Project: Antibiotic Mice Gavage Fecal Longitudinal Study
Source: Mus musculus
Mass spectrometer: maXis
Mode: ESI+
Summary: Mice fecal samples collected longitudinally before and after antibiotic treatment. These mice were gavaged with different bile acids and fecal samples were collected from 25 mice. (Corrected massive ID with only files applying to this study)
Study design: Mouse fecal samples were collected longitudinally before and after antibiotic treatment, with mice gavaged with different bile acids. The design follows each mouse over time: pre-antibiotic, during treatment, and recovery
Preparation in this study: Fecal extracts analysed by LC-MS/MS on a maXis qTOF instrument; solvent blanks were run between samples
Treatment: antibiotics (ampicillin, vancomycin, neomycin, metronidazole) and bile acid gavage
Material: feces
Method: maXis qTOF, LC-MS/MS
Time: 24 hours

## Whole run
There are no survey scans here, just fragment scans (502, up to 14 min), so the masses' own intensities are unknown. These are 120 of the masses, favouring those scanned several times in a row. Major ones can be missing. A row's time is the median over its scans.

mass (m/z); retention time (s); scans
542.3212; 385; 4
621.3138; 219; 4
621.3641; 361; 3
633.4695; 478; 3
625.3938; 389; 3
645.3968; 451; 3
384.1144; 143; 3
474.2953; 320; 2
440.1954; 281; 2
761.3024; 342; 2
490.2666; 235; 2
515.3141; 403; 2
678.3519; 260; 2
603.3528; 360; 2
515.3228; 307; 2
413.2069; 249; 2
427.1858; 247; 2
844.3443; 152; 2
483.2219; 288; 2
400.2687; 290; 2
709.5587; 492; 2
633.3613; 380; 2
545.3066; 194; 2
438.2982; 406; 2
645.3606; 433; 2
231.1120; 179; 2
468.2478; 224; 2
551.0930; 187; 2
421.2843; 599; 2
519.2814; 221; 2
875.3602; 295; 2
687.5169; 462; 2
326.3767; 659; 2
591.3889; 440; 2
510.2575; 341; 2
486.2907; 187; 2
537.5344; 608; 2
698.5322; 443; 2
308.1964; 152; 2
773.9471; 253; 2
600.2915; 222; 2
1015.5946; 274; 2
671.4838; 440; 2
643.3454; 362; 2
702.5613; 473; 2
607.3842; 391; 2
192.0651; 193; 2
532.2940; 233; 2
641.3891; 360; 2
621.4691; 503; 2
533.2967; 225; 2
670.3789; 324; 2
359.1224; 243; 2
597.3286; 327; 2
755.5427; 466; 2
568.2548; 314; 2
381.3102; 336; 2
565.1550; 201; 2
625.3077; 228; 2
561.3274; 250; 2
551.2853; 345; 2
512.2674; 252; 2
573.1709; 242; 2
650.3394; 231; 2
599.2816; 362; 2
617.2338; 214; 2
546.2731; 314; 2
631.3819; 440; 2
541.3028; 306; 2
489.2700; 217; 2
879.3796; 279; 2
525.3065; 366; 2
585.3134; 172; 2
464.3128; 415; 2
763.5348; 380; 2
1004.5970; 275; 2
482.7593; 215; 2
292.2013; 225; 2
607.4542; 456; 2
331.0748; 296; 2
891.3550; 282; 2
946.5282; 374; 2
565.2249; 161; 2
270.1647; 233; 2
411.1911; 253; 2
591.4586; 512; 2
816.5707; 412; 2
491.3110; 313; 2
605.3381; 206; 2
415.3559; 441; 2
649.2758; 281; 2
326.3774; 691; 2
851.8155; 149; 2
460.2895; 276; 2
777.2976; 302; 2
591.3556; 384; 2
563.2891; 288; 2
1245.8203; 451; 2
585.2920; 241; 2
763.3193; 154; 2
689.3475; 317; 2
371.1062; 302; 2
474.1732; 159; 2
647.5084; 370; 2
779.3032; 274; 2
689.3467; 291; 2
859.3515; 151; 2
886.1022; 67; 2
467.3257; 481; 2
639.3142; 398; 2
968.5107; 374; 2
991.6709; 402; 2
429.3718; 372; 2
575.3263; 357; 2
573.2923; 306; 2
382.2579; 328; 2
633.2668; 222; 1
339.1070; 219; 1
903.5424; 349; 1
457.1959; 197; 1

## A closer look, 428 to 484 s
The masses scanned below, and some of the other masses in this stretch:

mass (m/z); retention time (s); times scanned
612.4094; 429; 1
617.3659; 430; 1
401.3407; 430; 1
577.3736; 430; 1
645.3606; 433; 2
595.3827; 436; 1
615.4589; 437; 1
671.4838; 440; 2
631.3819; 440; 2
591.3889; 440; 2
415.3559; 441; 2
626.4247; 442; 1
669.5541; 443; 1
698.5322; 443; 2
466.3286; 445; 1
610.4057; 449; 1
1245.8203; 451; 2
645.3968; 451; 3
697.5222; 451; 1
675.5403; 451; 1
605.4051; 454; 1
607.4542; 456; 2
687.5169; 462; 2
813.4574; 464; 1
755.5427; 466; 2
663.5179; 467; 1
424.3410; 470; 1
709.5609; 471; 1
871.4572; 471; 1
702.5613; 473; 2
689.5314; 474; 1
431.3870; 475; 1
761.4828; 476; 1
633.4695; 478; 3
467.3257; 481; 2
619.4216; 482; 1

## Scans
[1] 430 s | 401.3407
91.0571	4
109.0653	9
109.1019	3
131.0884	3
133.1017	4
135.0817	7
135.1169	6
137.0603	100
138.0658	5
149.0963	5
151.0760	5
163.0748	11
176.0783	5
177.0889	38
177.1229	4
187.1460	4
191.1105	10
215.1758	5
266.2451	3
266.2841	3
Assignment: Best ion formula, uncertain: C27H45O2+. This scan alone may not settle the call. Estimated probability 0.83.
Possible structures for C27H44O2 [M+H]+ (probability): 2,8-dimethyl-2-(4,8,12-trimethyltridecyl)chromen-6-ol, Cc1cc(O)cc2c1OC(C)(CCCC(C)CCCC(C)CCCC(C)C)C=C2: 11% | CC(=CCCC1(C)CCc2cc(O)cc(C)c2O1)CCCC(C)CCCC(C)C: 4% | CC(=CCCC(C)CCCC1(C)CCc2cc(O)cc(C)c2O1)CCCC(C)C: 3% | CC(C)=CCCC(C)CCCC(C)CCCC1(C)CCc2cc(O)cc(C)c2O1: 3% | other: 79%
Assigned peaks: 109.0653 C7H9O+ | 133.1017 C10H13+ | 135.1169 C10H15+ | 137.0603 C8H9O2+ | 149.0963 C10H13O+ | 151.0760 C9H11O2+ | 163.0748 C10H11O2+

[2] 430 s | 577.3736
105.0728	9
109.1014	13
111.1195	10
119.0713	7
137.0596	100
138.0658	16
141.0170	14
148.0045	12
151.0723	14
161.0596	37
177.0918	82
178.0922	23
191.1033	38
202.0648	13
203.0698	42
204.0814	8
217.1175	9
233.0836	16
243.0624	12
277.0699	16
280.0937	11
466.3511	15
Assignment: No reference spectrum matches. Formula: undetermined. Low-mass fragments fit 109.1014 C8H13+.

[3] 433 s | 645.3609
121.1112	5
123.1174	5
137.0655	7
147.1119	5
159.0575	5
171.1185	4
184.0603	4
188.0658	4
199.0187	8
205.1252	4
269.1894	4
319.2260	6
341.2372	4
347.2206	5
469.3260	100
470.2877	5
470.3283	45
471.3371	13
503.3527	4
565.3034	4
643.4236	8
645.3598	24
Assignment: C34H54NaO10+; most likely C34H54O10 as [M+Na]+. No structure assigned. This scan alone may not settle the call. Estimated probability 0.83.
Assigned peaks: 123.1174 C9H15+ | 269.1894 C19H25O+ | 469.3260 C28H46NaO4+ | 565.3034 C30H45O10+ loss of C4H9Na | 645.3598 C34H54NaO10+ precursor

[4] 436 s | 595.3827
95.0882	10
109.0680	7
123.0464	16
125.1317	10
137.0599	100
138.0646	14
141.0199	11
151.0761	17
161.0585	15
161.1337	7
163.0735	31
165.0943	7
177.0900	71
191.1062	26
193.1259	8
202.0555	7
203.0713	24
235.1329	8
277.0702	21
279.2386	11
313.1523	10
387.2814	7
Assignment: Best ion formula, uncertain: C33H55O9+. Estimated probability 0.88.
Assigned peaks: 125.1317 C9H17+ | 137.0599 C8H9O2+ | 151.0761 C9H11O2+ | 177.0900 C11H13O2+ | 191.1062 C12H15O2+ | 203.0713 C12H11O3+ | 235.1329 C14H19O3+ | 277.0702 C14H13O6+

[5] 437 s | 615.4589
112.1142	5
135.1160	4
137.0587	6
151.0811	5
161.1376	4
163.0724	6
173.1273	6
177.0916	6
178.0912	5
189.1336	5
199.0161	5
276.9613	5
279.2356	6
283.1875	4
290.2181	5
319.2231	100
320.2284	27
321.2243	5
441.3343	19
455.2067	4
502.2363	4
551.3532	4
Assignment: Best ion formula, uncertain: C36H64NaO6+. This scan alone may not settle the call. Estimated probability 0.89.
Assigned peaks: 137.0587 C8H9O2+ | 163.0724 C8H12NaO2+ | 177.0916 C11H13O2+ | 283.1875 C14H28NaO4+ | 319.2231 C18H32NaO3+ | 441.3343 C27H46NaO3+

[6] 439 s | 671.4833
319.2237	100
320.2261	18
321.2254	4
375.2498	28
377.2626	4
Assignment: Best ion formula, uncertain: C39H68NaO7+.
Assigned peaks: 319.2237 C18H32NaO3+ | 375.2498 C21H36NaO4+

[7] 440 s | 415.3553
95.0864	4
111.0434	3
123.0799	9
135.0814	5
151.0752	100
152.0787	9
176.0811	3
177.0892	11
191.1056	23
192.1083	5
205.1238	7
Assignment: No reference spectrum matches. Tentative formulas, best first: C28H47O2+, score 0.81. Under C28H47O2+: peaks explained: 191.1056 C12H15O2+, 151.0752 C9H11O2+, 135.0814 C9H11O+, 123.0799 C8H11O+.

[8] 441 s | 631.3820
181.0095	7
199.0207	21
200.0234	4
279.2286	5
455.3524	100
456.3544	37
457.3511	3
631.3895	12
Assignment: C34H56NaO9+; most likely C34H56O9 as [M+Na]+. No structure assigned. Estimated probability 0.81.
Assigned peaks: 199.0207 C6H8NaO6+ | 279.2286 C16H32NaO2+

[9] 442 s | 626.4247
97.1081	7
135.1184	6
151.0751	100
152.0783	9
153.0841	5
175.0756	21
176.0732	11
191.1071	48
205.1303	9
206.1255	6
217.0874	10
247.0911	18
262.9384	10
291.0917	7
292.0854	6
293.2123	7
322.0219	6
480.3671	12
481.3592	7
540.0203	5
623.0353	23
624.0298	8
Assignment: Comes out with scan 8, and the two masses fit one molecule, C34H56O9, as [M+Na]+ there and [M+NH4]+ here. That would make the ion C34H60NO9+.
Assigned peaks: 151.0751 C9H11O2+ | 175.0756 C11H11O2+ | 191.1071 C12H15O2+ | 217.0874 C16H11N+• | 293.2123 C18H29O3+ | 480.3671 C28H50NO5+

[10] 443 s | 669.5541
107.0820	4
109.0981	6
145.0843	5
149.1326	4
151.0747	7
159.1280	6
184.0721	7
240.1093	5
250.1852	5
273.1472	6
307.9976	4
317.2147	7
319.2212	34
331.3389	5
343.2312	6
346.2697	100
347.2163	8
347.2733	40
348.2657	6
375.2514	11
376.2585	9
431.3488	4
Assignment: Best ion formula, uncertain: C40H74N2NaO4+. This scan alone may not settle the call. Estimated probability 0.86.
Assigned peaks: 107.0820 C3H11N2O2+ | 149.1326 C11H17+ | 151.0747 C9H11O2+ | 346.2697 C20H37NNaO2+ | 431.3488 C26H48NaO3+

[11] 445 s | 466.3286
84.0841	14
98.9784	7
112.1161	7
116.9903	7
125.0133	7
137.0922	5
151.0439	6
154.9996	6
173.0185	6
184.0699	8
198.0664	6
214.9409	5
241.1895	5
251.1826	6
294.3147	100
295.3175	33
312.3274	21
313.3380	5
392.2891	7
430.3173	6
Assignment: Tentatively the lipid LPE O-18:1 (C23H48NO6P, [M+H]+). This scan alone may not settle the call. Estimated probability 0.67.
Assigned peaks: 294.3147 C20H40N+ | 312.3274 C20H42NO+

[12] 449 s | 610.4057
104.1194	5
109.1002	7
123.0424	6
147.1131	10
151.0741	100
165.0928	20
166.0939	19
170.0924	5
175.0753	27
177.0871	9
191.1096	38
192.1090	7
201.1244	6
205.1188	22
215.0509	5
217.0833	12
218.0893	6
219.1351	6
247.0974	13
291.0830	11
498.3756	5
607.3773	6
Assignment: Best ion formula, uncertain: C32H56N3O8+. Estimated probability 0.75.
Possible structures (probability): COCCCOc1cc(CC(CC(N)C(O)CC(C(=O)OC2C3CCCOC32C(N)=O)C(C)C)C(C)C)ccc1OC as [M+NH4]+: 5% | COCCCOc1cc(CC(CC(NC(=O)OC(C)(C)C)C(O)CC(C)C(=O)NCCC=C=O)C(C)C)ccc1OC as [M+NH4]+: 3% | COCCCOc1cc(CC(CC(N)C(O)CC(C(=O)NCC(C)(C)C(=O)NCC(=O)O)C(C)C)C(C)C)ccc1OC as [M+H]+ (in silico): 3% | other: 89%
Assigned peaks: 109.1002 C8H13+ | 147.1131 C6H15N2O2+ | 151.0741 C7H9N3O+• | 170.0924 C7H12N3O2+ | 175.0753 C11H11O2+ | 177.0871 C6H13N2O4+ | 201.1244 C9H17N2O3+ | 205.1188 C8H17N2O4+ | 215.0509 C4H11N2O8+ | 217.0833 C11H11N3O2+• | 219.1351 C9H19N2O4+ | 247.0974 C14H15O4+ | 291.0830 C10H15N2O8+

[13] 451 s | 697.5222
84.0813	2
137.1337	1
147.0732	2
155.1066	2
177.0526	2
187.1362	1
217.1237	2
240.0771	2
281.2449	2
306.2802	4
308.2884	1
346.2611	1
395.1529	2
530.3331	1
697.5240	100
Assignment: Tentatively the lipid PE-Cer 35:1;O2 (C37H75N2O6P, [M+Na]+). Another ion of the same compound would help confirm this. Estimated probability 0.62.
Assigned peaks: 84.0813 C5H10N+ | 155.1066 C9H15O2+ | 281.2449 C16H34NaO2+ | 306.2802 C20H36NO+ | 697.5240 C37H75N2NaO6P+ precursor

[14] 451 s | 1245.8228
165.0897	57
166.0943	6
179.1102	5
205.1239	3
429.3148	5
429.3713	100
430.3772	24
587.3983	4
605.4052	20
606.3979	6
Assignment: The ion is C70H117O18+. Another ion of the same compound would help confirm this.

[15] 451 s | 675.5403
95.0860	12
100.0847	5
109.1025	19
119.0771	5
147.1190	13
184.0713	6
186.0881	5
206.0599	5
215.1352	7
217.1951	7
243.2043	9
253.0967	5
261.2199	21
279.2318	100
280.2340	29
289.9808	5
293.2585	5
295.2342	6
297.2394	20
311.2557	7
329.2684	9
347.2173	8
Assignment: Elutes with scan 13, and the two masses fit one molecule, C37H75N2O6P, as [M+Na]+ there and [M+H]+ here. Tentatively the lipid PE-Cer 35:1;O2 (C37H75N2O6P, [M+H]+). This scan alone may not settle the call. Estimated probability 0.69.
Assigned peaks: 95.0860 C7H11+ | 186.0881 C5H17NO4P+ | 217.1951 C16H25+ | 261.2199 C18H29O+ | 279.2318 C18H31O2+

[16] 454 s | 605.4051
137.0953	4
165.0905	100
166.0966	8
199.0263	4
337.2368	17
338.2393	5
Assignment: C35H57O8+; most likely C35H56O8 as [M+H]+. No structure assigned. Estimated probability 0.75. Likely class: Prenol lipids.
Assigned peaks: 165.0905 C10H13O2+ | 337.2368 C20H33O4+

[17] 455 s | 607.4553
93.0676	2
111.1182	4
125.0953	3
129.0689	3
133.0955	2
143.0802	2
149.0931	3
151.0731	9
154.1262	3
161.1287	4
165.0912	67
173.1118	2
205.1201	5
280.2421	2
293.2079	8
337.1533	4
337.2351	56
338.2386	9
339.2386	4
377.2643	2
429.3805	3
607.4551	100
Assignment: Best ion formula, uncertain: C34H64NaO7+.
Assigned peaks: 129.0689 C10H9+ | 151.0731 C7H12NaO2+ | 165.0912 C10H13O2+ | 205.1201 C11H18NaO2+ | 293.2079 C16H30NaO3+ | 337.2351 C18H34NaO4+ | 607.4551 C34H64NaO7+ precursor

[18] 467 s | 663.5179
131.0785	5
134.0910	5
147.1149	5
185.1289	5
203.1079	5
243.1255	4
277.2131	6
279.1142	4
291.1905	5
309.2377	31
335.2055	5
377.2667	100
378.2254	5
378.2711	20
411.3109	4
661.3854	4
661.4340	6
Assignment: Best ion formula, uncertain: C38H72NaO7+. Estimated probability 0.51.
Assigned peaks: 203.1079 C13H15O2+ | 277.2131 C16H30NaO2+ | 335.2055 C16H31O7+ | 377.2667 C21H38NaO4+ | 411.3109 C24H43O5+

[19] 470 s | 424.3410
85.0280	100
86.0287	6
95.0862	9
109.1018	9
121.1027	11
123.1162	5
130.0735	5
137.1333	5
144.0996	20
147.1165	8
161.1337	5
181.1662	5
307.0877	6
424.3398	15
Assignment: The ion is C25H46NO4+. This scan alone may not settle the call. Estimated probability 0.96.
Assigned peaks: 85.0280 C4H5O2+ | 95.0862 C7H11+ | 109.1018 C8H13+ | 123.1162 C9H15+ | 137.1333 C10H17+ | 147.1165 C11H15+ | 424.3398 C25H46NO4+ precursor

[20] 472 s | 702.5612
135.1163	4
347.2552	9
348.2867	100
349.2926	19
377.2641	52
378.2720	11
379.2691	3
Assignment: Best ion formula, uncertain: C43H76NO6+. This scan alone may not settle the call. Estimated probability 0.74.

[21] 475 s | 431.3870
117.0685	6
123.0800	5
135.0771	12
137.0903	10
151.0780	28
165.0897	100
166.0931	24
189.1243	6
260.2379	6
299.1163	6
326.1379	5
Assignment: The ion is C29H51O2+. This scan alone may not settle the call.

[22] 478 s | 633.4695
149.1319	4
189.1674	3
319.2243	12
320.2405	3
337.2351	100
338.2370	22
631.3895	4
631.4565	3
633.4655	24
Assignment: Best ion formula, uncertain: C36H66NaO7+. Estimated probability 0.71.
Possible structures for C36H66O7 [M+Na]+ (probability): CCCCCC=CCC(O)C(O)CCCCCCCC(=O)OC(CCCCCCCC(=O)O)C(O)CC=CCCCCC (in silico): 6% | CCCCCC=CCC(O)C(O)CCCCCCCC(=O)OC(CC=CCCCCC)C(O)CCCCCCCC(=O)O (in silico): 3% | CCCCCCC(O)CC=CCCCCCCC(O)C(=O)OC(CCCCCCC=CCC(O)CCCCCC)C(=O)O (in silico): 3% | other: 88%
Assigned peaks: 319.2243 C18H32NaO3+ | 337.2351 C18H34NaO4+ | 633.4655 C36H66NaO7+ precursor

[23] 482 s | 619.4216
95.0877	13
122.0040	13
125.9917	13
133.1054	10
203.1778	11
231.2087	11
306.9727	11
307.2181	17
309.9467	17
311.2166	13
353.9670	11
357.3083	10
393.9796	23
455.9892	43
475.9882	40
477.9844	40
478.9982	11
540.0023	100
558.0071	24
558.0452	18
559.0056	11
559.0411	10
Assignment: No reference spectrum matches. Formula: undetermined.

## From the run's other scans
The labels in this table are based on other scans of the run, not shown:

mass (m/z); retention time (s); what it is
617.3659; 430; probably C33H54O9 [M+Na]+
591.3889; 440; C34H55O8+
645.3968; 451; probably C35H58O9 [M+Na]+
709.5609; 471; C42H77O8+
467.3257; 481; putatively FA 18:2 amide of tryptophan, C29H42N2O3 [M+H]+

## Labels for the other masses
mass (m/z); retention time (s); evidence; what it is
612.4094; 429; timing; probably [M+NH4]+ of the molecule that gives 617.3659 (C33H54O9)
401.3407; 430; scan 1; tentatively C27H45O2+
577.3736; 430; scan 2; unknown
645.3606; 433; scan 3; probably C34H54O10 [M+Na]+
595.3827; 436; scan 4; tentatively C33H55O9+
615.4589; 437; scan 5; tentatively C36H64NaO6+
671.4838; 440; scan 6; tentatively C39H68NaO7+
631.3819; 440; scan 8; probably C34H56O9 [M+Na]+
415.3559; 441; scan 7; unknown
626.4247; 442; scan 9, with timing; probably [M+NH4]+ of the molecule that gives 631.3819 (C34H56O9)
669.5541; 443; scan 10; tentatively C40H74N2NaO4+
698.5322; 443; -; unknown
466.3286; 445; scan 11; tentatively LPE O-18:1, C23H48NO6P [M+H]+
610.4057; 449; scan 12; tentatively C32H56N3O8+
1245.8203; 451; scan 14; probably C70H117O18+
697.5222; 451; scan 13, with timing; probably [M+Na]+ of the molecule that gives 675.5403 (tentatively PE-Cer 35:1;O2)
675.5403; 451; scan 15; tentatively PE-Cer 35:1;O2, C37H75N2O6P [M+H]+
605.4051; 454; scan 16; probably C35H56O8 [M+H]+
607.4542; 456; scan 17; tentatively C34H64NaO7+
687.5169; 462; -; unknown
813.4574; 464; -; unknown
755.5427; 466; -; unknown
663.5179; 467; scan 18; tentatively C38H72NaO7+
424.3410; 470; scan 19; probably C25H46NO4+
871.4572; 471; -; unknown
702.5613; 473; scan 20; tentatively C43H76NO6+
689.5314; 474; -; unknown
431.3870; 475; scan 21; probably C29H51O2+
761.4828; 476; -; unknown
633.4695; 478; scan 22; tentatively C36H66NaO7+
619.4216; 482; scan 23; unknown

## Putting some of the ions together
- At 430 s, 2 masses probably come from one molecule, C33H54O9: 617.3659 [M+Na]+ and 612.4094 [M+NH4]+.
- At 440 s, 2 masses probably come from one molecule, C34H56O9: 631.3819 [M+Na]+ and 626.4247 [M+NH4]+.
- At 451 s, 2 masses probably come from one molecule, tentatively PE-Cer 35:1;O2 (C37H75N2O6P): 675.5403 [M+H]+ and 697.5222 [M+Na]+.